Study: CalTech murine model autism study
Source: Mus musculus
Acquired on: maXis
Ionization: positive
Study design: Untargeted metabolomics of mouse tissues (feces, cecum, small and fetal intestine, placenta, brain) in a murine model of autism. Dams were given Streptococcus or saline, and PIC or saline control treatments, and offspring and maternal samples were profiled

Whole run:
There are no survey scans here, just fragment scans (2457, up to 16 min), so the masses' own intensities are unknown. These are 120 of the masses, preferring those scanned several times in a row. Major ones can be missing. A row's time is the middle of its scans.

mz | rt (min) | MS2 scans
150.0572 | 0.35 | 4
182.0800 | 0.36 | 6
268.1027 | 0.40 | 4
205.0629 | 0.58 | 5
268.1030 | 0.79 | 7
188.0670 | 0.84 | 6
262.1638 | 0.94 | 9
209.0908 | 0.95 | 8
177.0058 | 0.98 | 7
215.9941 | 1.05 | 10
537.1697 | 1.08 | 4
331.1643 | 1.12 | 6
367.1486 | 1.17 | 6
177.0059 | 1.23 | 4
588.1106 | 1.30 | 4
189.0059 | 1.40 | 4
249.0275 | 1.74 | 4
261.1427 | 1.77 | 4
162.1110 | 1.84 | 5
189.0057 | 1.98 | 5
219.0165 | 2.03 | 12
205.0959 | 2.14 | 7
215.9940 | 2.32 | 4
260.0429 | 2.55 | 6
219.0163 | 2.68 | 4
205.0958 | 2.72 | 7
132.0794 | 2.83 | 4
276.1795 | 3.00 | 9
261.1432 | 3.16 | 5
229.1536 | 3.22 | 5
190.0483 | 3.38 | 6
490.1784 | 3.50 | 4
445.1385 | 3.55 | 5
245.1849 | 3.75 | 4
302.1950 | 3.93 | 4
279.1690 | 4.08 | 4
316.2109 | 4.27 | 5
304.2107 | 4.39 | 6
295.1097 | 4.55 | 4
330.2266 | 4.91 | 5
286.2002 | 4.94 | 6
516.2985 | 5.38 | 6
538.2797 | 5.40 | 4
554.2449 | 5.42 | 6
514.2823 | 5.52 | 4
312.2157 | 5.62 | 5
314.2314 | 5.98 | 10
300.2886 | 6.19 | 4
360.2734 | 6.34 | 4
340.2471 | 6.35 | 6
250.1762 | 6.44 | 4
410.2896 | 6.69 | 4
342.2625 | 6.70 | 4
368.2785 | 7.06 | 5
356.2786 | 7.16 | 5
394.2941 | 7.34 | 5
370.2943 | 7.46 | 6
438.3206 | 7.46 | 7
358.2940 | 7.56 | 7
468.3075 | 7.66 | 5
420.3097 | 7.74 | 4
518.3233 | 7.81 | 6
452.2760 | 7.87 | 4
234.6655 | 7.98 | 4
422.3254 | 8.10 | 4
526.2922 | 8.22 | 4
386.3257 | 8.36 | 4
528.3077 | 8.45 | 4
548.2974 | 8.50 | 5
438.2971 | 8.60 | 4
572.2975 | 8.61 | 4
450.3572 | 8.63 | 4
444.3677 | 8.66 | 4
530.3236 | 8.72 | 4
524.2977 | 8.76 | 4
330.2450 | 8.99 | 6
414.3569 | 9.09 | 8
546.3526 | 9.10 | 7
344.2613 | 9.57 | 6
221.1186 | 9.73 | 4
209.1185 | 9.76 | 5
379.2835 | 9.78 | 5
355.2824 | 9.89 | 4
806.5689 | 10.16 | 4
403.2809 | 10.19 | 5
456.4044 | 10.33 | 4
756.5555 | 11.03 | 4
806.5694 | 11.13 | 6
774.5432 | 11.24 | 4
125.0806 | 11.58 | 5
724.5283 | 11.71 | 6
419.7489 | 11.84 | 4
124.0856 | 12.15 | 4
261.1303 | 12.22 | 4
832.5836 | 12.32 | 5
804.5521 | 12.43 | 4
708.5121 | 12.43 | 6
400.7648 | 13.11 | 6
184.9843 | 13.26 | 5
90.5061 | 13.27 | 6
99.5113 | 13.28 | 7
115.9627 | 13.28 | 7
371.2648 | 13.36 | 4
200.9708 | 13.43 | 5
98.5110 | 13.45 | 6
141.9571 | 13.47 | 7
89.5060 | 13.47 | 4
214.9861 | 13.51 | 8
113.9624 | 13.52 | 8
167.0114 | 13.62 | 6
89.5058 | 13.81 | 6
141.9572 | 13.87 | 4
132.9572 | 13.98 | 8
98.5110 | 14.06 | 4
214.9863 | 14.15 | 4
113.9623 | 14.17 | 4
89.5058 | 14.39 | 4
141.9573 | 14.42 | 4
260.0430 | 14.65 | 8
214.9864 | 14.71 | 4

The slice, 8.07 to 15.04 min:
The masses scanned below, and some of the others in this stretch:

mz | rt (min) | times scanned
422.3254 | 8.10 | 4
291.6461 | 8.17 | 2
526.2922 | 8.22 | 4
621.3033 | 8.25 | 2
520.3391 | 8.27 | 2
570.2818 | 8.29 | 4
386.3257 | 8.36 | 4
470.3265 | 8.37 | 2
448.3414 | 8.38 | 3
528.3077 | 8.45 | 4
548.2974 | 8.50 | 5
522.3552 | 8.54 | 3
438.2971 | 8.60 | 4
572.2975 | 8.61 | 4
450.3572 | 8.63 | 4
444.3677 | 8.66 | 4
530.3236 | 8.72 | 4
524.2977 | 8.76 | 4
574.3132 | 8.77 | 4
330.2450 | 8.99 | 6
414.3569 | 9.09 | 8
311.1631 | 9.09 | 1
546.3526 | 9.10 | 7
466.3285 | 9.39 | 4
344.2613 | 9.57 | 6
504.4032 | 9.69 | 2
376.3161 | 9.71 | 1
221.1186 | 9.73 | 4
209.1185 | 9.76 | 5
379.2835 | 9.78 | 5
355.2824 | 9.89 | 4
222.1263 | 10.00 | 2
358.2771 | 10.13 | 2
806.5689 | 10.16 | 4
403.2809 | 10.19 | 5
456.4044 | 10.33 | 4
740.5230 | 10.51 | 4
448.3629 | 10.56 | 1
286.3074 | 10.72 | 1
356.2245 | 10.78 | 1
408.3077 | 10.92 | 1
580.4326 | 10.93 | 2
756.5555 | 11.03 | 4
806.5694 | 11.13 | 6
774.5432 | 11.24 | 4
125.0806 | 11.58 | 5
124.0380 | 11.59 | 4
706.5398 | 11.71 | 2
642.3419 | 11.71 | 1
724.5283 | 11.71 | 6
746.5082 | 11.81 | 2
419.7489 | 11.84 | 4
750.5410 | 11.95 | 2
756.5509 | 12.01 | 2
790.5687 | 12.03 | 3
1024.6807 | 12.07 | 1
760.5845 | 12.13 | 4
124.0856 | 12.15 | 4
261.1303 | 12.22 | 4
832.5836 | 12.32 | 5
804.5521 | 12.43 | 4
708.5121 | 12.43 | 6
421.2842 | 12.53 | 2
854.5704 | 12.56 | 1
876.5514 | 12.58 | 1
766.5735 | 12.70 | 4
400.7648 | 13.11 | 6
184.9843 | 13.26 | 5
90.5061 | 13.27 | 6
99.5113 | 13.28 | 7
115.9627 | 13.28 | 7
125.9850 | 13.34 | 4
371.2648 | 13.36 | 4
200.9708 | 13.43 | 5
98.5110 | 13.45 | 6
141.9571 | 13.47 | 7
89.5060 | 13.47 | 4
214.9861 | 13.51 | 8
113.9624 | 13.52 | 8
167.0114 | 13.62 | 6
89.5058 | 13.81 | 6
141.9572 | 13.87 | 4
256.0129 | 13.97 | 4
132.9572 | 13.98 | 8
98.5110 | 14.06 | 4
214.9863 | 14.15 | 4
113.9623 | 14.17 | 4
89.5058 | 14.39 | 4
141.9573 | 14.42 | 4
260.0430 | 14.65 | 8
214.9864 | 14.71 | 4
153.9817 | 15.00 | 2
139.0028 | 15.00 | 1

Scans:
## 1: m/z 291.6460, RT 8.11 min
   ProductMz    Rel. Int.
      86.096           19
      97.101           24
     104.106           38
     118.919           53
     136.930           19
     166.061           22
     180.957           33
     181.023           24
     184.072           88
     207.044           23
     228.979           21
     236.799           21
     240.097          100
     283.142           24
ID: Fragments with one fitting formula: 86.096 C5H12N+.

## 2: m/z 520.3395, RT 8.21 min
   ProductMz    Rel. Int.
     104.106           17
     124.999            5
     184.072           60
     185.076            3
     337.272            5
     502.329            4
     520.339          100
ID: Lipid: LPC 18:2 (C26H50NO7P, [M+H]+).

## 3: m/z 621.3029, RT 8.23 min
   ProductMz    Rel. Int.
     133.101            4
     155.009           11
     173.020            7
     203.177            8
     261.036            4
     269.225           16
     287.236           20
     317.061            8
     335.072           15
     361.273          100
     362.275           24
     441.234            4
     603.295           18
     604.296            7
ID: Probably LPI 20:4, C29H49O12P, as [M+H]+. (p = 0.87)

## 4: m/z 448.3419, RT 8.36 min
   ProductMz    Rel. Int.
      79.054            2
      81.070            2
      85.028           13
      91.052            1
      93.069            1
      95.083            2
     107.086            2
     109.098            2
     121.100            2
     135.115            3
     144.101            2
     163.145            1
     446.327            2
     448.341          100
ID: C27H45NO4, [M+H]+: CAR 20:4 or an isomer (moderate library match).

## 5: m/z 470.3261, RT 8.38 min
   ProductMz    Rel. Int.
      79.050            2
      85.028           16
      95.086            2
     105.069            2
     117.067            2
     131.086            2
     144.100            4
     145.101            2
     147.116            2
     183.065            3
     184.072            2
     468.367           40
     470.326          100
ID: Appears at about the same time as scan 4, and the two masses fit one molecule, C27H45NO4, as [M+H]+ there and [M+Na]+ here. From this scan alone: The ion is C29H44NO4+.

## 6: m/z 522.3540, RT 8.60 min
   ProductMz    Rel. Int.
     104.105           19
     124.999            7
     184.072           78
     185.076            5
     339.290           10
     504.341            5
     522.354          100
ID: LPC 18:1, C26H52NO7P, [M+H]+; lysophosphatidylcholine by its class-specific fragments.

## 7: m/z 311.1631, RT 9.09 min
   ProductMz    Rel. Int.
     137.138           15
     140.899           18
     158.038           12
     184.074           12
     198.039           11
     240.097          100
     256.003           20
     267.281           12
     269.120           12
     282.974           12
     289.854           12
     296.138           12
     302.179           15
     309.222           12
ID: No annotation.

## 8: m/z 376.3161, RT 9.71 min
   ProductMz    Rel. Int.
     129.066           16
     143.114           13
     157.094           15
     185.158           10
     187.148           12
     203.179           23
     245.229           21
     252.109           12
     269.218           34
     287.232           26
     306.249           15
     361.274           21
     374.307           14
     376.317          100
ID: Unknown.

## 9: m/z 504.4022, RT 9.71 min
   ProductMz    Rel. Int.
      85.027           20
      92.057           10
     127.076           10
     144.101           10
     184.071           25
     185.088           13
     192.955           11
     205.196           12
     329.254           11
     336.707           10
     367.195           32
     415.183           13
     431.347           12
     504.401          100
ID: Unknown.

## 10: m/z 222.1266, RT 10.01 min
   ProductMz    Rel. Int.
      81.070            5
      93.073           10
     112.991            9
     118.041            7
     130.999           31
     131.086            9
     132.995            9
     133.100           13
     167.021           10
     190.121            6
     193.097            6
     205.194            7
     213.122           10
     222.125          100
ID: Fragments with one fitting formula: 133.100 C10H13+, 81.070 C6H9+.

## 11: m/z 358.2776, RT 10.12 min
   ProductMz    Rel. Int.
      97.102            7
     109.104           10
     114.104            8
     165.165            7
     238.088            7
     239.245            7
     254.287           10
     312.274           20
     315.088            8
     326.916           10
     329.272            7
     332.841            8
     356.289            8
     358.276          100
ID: No confident match or formula.

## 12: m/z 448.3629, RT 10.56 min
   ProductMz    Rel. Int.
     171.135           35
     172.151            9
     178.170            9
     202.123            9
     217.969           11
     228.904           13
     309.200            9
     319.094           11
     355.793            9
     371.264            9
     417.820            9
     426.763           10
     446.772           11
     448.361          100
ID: No confident match or formula.

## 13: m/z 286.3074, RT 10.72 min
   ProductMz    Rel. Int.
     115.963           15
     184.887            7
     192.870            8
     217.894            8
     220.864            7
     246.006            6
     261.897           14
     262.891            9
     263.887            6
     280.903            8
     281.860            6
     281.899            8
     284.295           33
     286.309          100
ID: Tentative composition C18H40NO+. This scan alone may not settle the call.

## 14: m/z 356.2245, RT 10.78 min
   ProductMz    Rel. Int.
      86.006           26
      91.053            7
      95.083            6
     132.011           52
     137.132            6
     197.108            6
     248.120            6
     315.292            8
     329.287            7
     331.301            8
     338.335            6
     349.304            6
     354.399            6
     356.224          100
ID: Tentative composition C19H34NO3S+. (p = 0.59)

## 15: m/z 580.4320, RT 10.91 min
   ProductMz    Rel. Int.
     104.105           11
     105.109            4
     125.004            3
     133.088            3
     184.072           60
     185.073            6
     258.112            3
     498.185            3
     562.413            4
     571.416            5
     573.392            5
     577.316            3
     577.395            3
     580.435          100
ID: Fragments are those of a lysophosphatidylcholine. Mass fits LPC 22:0, C30H62NO7P, as [M+H]+. The spectrum gives chain length, not branching or attachment site.

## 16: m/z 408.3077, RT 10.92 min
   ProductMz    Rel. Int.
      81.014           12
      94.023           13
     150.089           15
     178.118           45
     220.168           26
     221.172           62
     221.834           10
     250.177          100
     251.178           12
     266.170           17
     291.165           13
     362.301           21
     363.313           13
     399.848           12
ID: Ranked ion formulas (unconfirmed): C24H42NO4+ 0.46. Precursor loses CH2O2 to 362.301.

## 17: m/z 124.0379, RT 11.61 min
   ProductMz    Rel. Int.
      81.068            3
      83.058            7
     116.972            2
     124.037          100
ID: Tentative composition C6H6NO2+. This scan alone may not settle the call.

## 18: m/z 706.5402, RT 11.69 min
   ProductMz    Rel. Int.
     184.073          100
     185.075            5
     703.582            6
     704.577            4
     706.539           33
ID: PC 30:0, C38H76NO8P, [M+H]+; phosphatidylcholine by its class-specific fragments. Only the total of carbons and double bonds is known.

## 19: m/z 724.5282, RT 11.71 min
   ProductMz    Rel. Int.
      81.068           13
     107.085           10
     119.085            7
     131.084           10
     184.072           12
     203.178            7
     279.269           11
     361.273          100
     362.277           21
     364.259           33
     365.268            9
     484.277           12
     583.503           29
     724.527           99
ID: The ion is C41H75NO7P+. (p = 0.99)

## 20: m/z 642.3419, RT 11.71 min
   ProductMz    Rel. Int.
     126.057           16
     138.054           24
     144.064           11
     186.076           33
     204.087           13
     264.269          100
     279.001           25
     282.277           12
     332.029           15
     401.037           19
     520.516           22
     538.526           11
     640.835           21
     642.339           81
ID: Fragments with one fitting formula: 144.064 C6H10NO3+.

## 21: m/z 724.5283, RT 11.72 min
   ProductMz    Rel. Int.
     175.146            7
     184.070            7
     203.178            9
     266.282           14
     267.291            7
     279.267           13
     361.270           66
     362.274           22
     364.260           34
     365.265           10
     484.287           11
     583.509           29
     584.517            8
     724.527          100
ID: The ion is C41H75NO7P+. (p = 0.99)

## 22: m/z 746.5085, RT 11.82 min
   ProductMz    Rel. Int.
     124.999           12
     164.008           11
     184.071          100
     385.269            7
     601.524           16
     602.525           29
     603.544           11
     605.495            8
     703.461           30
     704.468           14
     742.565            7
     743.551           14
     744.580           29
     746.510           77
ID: Tentative composition C43H73NO7P+. (p = 0.75)

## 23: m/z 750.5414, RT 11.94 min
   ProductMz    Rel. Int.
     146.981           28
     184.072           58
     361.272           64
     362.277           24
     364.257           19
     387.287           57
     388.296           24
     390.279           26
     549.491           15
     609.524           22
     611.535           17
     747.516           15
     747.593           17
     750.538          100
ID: The ion is C43H77NO7P+. (p = 0.93)

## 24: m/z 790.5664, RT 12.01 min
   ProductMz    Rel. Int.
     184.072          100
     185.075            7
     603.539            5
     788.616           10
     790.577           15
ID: Tentative composition C44H82NNaO7P+. (p = 0.74)

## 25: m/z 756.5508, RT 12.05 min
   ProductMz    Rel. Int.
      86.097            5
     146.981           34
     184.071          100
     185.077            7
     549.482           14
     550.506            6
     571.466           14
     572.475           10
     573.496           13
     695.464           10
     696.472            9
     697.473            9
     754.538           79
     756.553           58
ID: C42H79NO8P+; most likely C42H78NO8P as [M+H]+. No structure assigned. (p = 0.82)

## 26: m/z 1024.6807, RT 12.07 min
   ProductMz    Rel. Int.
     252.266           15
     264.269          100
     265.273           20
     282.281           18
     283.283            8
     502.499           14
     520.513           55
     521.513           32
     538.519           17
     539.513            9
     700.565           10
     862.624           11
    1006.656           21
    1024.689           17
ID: The ion is C52H98NO18+.

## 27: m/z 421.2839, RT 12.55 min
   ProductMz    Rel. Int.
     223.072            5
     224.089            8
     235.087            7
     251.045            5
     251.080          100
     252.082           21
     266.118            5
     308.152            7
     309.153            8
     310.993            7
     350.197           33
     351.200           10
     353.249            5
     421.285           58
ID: C27H37N2O2+; most likely C27H36N2O2 as [M+H]+. No structure assigned. This scan alone may not settle the call. (p = 0.78).
Possible structures for C27H36N2O2 [M+H]+ (probability): 0.31 1-(2-ethylhexylamino)-4-(pentylamino)anthracene-9,10-dione, CCCCCNc1ccc(NCC(CC)CCCC)c2c1C(=O)c1ccccc1C2=O | 0.12 CCCCC(CC)CNc1ccc(NCCC(C)C)c2c1C(=O)c1ccccc1C2=O | 0.57 none of these

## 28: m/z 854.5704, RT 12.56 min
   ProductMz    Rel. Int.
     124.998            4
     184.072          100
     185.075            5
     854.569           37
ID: PC 42:10, C50H80NO8P, [M+H]+; phosphatidylcholine by its class-specific fragments.

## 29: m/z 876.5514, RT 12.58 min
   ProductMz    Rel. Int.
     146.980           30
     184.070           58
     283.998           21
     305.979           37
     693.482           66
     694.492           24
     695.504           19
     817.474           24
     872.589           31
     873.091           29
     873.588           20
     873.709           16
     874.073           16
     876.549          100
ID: Comes out with scan 28, and the two masses fit one molecule, C50H80NO8P, as [M+H]+ there and [M+Na]+ here. That would make the ion C50H80NNaO8P+.

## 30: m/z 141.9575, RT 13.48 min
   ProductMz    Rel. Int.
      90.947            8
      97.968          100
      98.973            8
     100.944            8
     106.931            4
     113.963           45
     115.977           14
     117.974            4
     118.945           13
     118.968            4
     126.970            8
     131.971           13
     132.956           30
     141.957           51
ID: Reads as inorganic or metal-containing ion. (p = 0.80)

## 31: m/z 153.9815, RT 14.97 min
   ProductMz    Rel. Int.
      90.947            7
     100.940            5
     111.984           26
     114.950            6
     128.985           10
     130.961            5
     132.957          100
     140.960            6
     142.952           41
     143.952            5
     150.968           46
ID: Reads as inorganic or metal-containing ion. (p = 0.80)

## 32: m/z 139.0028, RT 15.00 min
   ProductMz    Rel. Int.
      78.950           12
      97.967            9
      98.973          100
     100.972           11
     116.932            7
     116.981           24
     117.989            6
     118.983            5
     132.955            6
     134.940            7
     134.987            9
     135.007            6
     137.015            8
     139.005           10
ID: Reads as inorganic or metal-containing ion. This scan alone may not settle the call. (p = 0.60)

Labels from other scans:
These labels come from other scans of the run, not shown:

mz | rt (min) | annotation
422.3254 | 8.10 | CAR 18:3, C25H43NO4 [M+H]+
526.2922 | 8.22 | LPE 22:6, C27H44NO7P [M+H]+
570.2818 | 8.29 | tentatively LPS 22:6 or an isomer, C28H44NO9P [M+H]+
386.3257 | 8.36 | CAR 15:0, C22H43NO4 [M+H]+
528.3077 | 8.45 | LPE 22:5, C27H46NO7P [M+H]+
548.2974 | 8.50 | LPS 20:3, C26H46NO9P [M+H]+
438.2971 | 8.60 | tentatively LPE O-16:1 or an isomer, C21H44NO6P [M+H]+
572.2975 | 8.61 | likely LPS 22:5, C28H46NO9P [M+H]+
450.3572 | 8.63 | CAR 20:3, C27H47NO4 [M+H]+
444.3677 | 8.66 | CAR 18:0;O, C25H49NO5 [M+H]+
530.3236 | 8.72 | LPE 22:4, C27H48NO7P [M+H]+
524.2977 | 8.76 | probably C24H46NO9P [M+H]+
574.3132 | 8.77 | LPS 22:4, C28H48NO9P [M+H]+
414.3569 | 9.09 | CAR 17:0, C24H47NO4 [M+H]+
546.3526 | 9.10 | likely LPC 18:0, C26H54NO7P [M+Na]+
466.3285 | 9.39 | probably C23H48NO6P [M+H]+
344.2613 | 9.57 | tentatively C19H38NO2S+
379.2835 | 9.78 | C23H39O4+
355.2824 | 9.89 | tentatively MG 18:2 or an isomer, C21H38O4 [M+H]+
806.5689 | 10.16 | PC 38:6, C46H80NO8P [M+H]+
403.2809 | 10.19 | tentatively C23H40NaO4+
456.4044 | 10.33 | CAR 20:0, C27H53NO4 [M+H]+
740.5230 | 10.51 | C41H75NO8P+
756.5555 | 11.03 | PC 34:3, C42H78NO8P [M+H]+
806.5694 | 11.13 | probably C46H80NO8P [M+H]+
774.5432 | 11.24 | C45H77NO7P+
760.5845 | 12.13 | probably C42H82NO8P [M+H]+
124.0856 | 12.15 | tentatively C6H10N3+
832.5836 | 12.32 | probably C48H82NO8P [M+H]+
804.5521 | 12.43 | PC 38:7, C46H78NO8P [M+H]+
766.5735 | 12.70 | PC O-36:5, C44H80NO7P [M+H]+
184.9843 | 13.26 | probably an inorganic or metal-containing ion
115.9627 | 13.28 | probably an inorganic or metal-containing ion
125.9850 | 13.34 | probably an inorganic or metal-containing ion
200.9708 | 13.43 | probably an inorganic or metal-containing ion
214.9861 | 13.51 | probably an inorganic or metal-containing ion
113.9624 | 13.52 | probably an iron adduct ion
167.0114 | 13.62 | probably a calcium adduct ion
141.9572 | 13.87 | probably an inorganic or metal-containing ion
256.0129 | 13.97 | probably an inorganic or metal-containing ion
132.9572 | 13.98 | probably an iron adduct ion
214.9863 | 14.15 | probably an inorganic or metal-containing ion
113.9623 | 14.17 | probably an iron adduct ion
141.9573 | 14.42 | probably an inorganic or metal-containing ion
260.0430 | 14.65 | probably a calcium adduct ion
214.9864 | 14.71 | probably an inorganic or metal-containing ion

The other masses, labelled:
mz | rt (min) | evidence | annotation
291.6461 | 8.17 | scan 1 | unassigned
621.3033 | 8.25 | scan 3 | likely LPI 20:4, C29H49O12P [M+H]+
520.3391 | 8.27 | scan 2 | LPC 18:2, C26H50NO7P [M+H]+
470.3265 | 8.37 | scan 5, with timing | probably C29H44NO4+, though it may just be [M+Na]+ of the molecule that gives 448.3414 (tentatively CAR 20:4 or an isomer)
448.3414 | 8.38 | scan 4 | tentatively CAR 20:4 or an isomer, C27H45NO4 [M+H]+
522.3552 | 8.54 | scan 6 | LPC 18:1, C26H52NO7P [M+H]+
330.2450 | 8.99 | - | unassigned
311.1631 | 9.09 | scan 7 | unassigned
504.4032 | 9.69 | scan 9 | unassigned
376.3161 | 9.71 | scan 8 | unassigned
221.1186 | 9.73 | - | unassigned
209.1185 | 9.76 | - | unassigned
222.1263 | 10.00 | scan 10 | unassigned
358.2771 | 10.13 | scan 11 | unassigned
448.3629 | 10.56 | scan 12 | unassigned
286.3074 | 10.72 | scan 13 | tentatively C18H40NO+
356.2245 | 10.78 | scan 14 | tentatively C19H34NO3S+
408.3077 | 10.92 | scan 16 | unassigned
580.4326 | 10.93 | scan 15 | LPC 22:0, C30H62NO7P [M+H]+
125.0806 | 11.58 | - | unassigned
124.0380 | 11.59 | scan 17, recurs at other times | tentatively C6H6NO2+ (perhaps background, or a peak's tail)
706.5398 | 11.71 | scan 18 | PC 30:0, C38H76NO8P [M+H]+
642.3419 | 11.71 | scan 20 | unassigned
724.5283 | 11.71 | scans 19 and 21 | C41H75NO7P+
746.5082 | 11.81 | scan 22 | tentatively C43H73NO7P+
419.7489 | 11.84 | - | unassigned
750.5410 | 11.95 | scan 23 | C43H77NO7P+
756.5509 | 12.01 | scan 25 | probably C42H78NO8P [M+H]+
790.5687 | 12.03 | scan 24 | tentatively C44H82NNaO7P+
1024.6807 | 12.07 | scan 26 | probably C52H98NO18+
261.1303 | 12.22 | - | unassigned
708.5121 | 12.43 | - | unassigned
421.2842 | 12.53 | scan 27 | probably C27H36N2O2 [M+H]+
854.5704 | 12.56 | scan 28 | PC 42:10, C50H80NO8P [M+H]+
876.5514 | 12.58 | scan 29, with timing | probably [M+Na]+ of the molecule that gives 854.5704 (PC 42:10)
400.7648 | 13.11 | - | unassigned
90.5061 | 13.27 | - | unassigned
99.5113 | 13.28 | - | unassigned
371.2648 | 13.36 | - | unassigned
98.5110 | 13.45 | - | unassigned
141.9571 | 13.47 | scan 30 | probably an inorganic or metal-containing ion
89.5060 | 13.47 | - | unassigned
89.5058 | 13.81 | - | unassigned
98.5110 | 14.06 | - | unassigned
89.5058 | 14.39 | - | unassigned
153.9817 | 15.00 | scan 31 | probably an inorganic or metal-containing ion
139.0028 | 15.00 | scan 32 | probably an inorganic or metal-containing ion

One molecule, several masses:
- At 12.56 min, 2 masses probably come from one molecule, PC 42:10 (C50H80NO8P): 854.5704 [M+H]+ and 876.5514 [M+Na]+.